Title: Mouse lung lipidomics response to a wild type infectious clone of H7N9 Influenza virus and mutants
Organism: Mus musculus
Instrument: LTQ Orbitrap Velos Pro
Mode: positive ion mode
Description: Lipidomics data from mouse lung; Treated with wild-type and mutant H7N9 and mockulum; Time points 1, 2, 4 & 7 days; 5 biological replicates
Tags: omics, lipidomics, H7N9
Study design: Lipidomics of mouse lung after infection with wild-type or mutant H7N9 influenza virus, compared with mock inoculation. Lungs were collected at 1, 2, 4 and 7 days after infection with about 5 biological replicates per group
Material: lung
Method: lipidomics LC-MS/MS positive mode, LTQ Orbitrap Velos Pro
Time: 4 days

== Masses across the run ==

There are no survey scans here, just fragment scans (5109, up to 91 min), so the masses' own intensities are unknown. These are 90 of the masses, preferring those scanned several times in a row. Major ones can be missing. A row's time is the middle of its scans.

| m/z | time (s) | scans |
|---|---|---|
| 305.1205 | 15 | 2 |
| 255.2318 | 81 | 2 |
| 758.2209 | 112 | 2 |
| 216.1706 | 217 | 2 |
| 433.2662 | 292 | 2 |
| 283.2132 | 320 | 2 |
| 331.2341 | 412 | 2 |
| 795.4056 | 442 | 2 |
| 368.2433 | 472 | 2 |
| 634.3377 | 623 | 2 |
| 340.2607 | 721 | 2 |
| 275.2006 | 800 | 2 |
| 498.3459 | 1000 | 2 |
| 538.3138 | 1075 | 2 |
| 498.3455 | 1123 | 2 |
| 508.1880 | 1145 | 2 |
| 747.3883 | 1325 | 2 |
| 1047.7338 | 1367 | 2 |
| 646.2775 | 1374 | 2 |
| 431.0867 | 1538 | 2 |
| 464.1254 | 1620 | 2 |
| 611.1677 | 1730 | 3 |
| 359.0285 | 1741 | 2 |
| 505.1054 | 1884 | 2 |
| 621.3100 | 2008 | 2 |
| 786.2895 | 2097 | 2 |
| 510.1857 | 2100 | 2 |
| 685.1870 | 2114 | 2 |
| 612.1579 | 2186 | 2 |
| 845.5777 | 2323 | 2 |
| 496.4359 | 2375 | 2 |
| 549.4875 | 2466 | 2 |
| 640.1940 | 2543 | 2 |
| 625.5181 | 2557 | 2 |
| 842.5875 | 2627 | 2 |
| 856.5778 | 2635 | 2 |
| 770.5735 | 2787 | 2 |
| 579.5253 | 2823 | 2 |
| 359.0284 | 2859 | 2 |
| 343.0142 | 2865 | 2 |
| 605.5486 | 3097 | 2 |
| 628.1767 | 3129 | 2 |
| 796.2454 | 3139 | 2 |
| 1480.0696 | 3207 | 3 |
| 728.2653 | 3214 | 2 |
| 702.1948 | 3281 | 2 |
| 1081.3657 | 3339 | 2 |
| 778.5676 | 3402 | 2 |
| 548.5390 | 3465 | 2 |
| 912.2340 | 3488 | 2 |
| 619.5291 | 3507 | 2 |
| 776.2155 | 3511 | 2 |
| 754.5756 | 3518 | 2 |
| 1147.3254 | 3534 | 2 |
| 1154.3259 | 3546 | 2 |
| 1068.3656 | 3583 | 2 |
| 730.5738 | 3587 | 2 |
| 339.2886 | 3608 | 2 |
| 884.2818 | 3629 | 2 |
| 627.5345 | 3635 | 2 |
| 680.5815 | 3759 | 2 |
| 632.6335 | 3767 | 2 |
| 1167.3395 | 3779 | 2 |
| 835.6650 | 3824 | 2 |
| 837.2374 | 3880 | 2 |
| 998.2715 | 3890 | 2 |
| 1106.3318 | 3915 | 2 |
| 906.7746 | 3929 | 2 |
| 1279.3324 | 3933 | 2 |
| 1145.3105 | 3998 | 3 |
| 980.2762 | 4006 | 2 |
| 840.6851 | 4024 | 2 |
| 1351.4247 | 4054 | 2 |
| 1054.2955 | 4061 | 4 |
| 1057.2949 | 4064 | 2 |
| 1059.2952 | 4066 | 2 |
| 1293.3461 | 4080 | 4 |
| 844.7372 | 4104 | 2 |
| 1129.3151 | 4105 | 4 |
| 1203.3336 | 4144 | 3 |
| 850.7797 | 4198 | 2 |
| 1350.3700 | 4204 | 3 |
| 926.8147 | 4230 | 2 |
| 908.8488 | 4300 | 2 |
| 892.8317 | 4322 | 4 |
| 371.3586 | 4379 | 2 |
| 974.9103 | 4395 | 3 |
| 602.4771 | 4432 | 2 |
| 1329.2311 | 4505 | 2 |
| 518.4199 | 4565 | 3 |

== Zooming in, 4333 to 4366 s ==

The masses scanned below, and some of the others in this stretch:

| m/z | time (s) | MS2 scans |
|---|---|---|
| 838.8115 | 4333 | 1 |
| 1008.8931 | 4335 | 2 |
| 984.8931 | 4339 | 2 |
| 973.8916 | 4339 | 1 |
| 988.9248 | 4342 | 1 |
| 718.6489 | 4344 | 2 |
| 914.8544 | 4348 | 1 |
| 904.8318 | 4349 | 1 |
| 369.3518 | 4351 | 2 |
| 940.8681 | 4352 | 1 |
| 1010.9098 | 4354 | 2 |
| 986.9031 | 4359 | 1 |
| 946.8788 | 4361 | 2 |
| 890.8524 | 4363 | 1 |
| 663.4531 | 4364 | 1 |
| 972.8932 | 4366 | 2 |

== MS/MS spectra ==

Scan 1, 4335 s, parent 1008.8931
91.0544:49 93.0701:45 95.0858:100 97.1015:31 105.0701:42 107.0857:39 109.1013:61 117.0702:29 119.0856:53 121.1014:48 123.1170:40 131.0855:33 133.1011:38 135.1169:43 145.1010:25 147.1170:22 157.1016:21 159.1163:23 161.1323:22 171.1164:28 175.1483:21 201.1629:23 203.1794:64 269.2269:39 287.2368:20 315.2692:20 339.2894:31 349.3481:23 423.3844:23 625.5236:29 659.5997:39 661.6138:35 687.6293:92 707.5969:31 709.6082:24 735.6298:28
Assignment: Lipid: TG 62:6 (C65H114O6, [M+NH4]+).
Peaks: m/z 735.6298 C49H83O4+; m/z 707.5969 C47H79O4+; m/z 687.6293 C45H83O4+; m/z 661.6138 C43H81O4+; m/z 659.5997 C43H79O4+; m/z 423.3844 C27H51O3+; m/z 349.3481 C24H45O+; m/z 339.2894 C21H39O3+; m/z 315.2692 C22H35O+; m/z 287.2368 C20H31O+; m/z 269.2269 C20H29+; m/z 203.1794 C15H23+; m/z 201.1629 C15H21+; m/z 175.1483 C13H19+; m/z 171.1164 C13H15+; m/z 161.1323 C12H17+; m/z 159.1163 C12H15+; m/z 157.1016 C12H13+; m/z 147.1170 C11H15+; m/z 145.1010 C11H13+; m/z 135.1169 C10H15+; m/z 133.1011 C10H13+; m/z 131.0855 C10H11+; m/z 123.1170 C9H15+; m/z 121.1014 C9H13+; m/z 119.0856 C9H11+; m/z 117.0702 C9H9+; m/z 109.1013 C8H13+; m/z 107.0857 C8H11+; m/z 105.0701 C8H9+; m/z 97.1015 C7H13+; m/z 95.0858 C7H11+; m/z 93.0701 C7H9+; m/z 91.0544 C7H7+

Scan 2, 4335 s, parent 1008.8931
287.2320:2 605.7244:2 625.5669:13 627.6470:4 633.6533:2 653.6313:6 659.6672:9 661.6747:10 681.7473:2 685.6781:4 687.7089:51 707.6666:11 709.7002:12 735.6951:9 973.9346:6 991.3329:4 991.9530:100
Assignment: Composition C65H118NO6+; not identified further. This scan alone may not settle the call. Some main peaks are unassigned, so the spectrum may be mixed.

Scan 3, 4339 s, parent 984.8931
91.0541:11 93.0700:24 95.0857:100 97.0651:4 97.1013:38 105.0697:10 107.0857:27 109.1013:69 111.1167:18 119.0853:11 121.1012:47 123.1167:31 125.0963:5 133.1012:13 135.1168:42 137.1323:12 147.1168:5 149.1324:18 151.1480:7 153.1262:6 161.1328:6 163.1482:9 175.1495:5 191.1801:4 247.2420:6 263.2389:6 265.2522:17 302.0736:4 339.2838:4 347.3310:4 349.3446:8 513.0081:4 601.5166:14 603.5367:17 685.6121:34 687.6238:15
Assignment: Level 3: TG 60:4 | C63H114O6 | [M+NH4]+.
Peaks: m/z 685.6121 C45H81O4+; m/z 603.5367 C39H71O4+; m/z 347.3310 C24H43O+; m/z 265.2522 C18H33O+; m/z 247.2420 C18H31+; m/z 191.1801 C14H23+; m/z 163.1482 C12H19+; m/z 161.1328 C12H17+; m/z 151.1480 C11H19+; m/z 149.1324 C11H17+; m/z 147.1168 C11H15+; m/z 137.1323 C10H17+; m/z 135.1168 C10H15+; m/z 133.1012 C10H13+; m/z 125.0963 C8H13O+; m/z 123.1167 C9H15+; m/z 121.1012 C9H13+; m/z 119.0853 C9H11+; m/z 111.1167 C8H15+; m/z 109.1013 C8H13+; m/z 107.0857 C8H11+; m/z 105.0697 C8H9+; m/z 97.1013 C7H13+; m/z 97.0651 C6H9O+; m/z 95.0857 C7H11+; m/z 93.0700 C7H9+; m/z 91.0541 C7H7+

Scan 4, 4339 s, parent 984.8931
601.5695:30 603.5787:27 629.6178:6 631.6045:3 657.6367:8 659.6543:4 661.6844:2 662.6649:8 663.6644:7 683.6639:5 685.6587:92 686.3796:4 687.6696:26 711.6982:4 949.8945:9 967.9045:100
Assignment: Tentative composition C63H118NO6+. This scan alone may not settle the call.

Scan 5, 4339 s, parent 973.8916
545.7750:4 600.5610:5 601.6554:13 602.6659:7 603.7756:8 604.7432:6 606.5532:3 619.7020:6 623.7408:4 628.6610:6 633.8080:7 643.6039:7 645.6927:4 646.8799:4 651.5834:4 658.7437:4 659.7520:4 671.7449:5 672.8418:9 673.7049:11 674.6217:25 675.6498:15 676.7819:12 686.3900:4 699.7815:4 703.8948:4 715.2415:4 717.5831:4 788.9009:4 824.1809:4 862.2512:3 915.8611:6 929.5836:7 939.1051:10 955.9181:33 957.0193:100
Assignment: Tentative composition C61H117N2O6+. This ion alone may not settle the call.

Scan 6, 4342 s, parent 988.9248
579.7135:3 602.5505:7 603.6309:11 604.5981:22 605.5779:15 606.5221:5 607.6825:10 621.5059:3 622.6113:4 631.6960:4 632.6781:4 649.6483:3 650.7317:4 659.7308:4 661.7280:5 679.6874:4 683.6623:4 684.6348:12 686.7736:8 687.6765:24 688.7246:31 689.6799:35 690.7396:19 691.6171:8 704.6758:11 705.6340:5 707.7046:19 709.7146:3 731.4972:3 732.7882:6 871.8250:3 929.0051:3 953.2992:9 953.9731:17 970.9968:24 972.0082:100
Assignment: Tentative composition C63H122NO6+.

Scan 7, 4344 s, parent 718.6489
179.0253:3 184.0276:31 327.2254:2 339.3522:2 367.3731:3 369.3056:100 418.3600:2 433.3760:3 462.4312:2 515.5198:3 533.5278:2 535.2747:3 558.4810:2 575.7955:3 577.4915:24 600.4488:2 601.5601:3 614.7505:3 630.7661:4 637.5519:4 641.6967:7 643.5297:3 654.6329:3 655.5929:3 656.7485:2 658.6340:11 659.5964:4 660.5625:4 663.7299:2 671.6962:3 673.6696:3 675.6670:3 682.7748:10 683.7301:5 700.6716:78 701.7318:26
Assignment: Tentative composition C49H84NO2+. This scan alone may not settle the call.

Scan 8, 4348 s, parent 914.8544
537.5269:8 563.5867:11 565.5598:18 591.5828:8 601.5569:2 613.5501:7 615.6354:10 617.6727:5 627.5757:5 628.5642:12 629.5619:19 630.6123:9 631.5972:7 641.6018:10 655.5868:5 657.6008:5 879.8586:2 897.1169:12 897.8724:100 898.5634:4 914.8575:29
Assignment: Tentative composition C59H112NO5+. This scan alone may not settle the call.

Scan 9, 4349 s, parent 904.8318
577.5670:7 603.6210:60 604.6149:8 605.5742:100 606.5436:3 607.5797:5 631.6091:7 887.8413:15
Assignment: Tentative composition C57H110NO6+. (p = 0.70)

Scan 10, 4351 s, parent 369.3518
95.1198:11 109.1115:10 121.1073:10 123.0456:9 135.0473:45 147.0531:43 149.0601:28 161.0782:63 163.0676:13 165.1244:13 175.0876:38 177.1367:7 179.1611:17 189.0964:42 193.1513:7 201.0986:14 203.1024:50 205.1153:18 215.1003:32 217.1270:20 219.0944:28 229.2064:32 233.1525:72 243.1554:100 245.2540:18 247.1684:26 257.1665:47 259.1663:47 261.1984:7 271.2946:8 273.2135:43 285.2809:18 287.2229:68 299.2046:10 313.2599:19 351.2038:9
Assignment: Composition C27H45+; not identified further. This scan alone may not settle the call. Some main peaks are unassigned, so the spectrum may be mixed.

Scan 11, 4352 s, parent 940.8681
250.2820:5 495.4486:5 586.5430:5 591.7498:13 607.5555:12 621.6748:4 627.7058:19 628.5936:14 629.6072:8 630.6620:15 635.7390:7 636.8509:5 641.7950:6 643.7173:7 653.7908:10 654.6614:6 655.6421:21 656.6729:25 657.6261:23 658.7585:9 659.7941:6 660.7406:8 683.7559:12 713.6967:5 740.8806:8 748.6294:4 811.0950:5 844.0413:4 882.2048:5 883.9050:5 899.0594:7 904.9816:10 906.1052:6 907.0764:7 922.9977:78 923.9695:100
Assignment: Tentative composition C61H114NO5+. This ion alone may not settle the call.

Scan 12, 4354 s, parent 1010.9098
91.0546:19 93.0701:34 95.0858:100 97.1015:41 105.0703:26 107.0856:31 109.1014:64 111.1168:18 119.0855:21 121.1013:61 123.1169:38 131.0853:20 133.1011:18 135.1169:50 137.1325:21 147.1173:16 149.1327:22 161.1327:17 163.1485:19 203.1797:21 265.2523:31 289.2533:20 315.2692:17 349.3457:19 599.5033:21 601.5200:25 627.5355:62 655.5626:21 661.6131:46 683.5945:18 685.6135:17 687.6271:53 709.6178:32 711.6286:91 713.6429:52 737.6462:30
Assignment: triacylglycerol; TG 62:5; C65H116O6; [M+NH4]+.
Peaks: m/z 737.6462 C49H85O4+; m/z 713.6429 C47H85O4+; m/z 711.6286 C47H83O4+; m/z 687.6271 C45H83O4+; m/z 685.6135 C45H81O4+; m/z 661.6131 C43H81O4+; m/z 627.5355 C41H71O4+; m/z 601.5200 C39H69O4+; m/z 599.5033 C39H67O4+; m/z 349.3457 C24H45O+; m/z 315.2692 C22H35O+; m/z 289.2533 C20H33O+; m/z 265.2523 C18H33O+; m/z 203.1797 C15H23+; m/z 163.1485 C12H19+; m/z 161.1327 C12H17+; m/z 149.1327 C11H17+; m/z 147.1173 C11H15+; m/z 137.1325 C10H17+; m/z 135.1169 C10H15+; m/z 133.1011 C10H13+; m/z 131.0853 C10H11+; m/z 123.1169 C9H15+; m/z 121.1013 C9H13+; m/z 119.0855 C9H11+; m/z 111.1168 C8H15+; m/z 109.1014 C8H13+; m/z 107.0856 C8H11+; m/z 105.0703 C8H9+; m/z 97.1015 C7H13+; m/z 95.0858 C7H11+; m/z 93.0701 C7H9+; m/z 91.0546 C7H7+

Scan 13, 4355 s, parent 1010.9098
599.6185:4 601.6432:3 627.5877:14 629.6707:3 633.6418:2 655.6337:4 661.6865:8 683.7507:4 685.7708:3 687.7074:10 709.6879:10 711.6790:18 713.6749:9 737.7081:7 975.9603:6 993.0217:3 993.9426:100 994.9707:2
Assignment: Composition C65H120NO6+; not identified further. This scan alone may not settle the call. Some main peaks are unassigned, so the spectrum may be mixed.

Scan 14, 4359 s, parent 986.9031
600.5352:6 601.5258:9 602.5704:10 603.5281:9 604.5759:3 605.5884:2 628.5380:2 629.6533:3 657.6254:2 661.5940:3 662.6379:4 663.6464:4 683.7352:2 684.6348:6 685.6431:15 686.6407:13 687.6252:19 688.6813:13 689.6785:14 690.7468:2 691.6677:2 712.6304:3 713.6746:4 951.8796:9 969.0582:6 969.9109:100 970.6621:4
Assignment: Tentative composition C63H118NO6+. The selected precursor is its M+2 isotope peak.

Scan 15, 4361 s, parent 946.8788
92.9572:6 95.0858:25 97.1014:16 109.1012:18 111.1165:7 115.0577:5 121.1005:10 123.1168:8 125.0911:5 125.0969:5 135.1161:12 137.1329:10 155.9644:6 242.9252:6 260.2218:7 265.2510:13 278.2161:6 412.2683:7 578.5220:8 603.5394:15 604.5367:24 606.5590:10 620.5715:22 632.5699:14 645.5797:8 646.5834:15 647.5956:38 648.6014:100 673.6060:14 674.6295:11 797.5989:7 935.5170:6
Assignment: Level 3: TG 57:2 | C60H112O6 | [M+NH4]+.
Peaks: m/z 674.6295 C40H84NO6+; m/z 647.5956 C42H79O4+; m/z 645.5797 C42H77O4+; m/z 412.2683 C22H38NO6+; m/z 260.2218 C14H30NO3+; m/z 137.1329 C10H17+; m/z 135.1161 C10H15+; m/z 125.0969 C8H13O+; m/z 123.1168 C9H15+; m/z 121.1005 C9H13+; m/z 111.1165 C8H15+; m/z 109.1012 C8H13+; m/z 97.1014 C7H13+; m/z 95.0858 C7H11+

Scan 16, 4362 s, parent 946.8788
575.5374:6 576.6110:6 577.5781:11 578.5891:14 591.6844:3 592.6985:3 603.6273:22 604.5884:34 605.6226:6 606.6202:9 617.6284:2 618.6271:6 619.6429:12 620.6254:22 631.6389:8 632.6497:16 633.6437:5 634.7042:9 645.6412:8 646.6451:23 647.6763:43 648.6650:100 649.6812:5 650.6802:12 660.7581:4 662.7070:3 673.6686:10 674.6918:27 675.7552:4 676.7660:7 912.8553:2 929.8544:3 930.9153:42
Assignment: Composition C60H116NO6+; not identified further.

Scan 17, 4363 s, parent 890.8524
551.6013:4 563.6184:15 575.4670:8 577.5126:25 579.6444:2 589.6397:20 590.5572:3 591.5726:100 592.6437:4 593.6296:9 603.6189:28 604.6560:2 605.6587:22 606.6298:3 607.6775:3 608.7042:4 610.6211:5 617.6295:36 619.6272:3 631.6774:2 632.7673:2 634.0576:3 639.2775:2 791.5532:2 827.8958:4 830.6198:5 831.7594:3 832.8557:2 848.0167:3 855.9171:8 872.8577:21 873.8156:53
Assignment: Tentative composition C57H112NO5+.

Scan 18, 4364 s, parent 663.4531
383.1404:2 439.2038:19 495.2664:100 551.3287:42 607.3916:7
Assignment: [M+H]+, C42H63O4P, CC(C)(C)c1ccc(OP(=O)(Oc2ccc(C(C)(C)C)cc2C(C)(C)C)Oc2ccc(C(C)(C)C)cc2C(C)(C)C)c(C(C)(C)C)c1, Tris(2,4-di-tert-butylphenyl)phosphate [level 2]. Compound class: Organic acids and derivatives > Organic phosphoric acids and derivatives.
Peaks: m/z 607.3916 C38H56O4P+ (loss of C4H8); m/z 551.3287 C34H48O4P+; m/z 495.2664 C30H40O4P+; m/z 439.2038 C26H32O4P+; m/z 383.1404 C22H24O4P+

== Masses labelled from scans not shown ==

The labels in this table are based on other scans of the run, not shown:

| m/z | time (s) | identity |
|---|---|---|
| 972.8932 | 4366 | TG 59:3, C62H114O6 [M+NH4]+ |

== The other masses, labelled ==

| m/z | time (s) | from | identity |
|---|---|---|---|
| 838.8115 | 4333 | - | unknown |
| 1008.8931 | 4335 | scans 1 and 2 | TG 62:6, C65H114O6 [M+NH4]+ |
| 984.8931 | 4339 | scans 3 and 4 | TG 60:4, C63H114O6 [M+NH4]+ |
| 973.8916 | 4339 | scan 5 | tentatively C61H117N2O6+ |
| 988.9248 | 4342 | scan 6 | tentatively C63H122NO6+ |
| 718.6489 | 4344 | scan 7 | tentatively C49H84NO2+ |
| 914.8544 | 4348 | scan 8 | tentatively C59H112NO5+ |
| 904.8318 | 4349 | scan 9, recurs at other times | tentatively C57H110NO6+ (perhaps background, or a peak's tail) |
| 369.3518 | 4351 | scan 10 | probably C27H45+ (the spectrum may be mixed) |
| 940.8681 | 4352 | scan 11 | tentatively C61H114NO5+ |
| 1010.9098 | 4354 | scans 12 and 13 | TG 62:5, C65H116O6 [M+NH4]+ |
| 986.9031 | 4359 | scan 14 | perhaps an isotope peak of C63H118NO6+ |
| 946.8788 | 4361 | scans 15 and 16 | TG 57:2, C60H112O6 [M+NH4]+ |
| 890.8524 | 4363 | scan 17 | tentatively C57H112NO5+ |
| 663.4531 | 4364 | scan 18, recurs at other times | putatively Tris(2,4-di-tert-butylphenyl)phosphate, C42H63O4P [M+H]+, usually a lab contaminant (perhaps background, or a peak's tail) |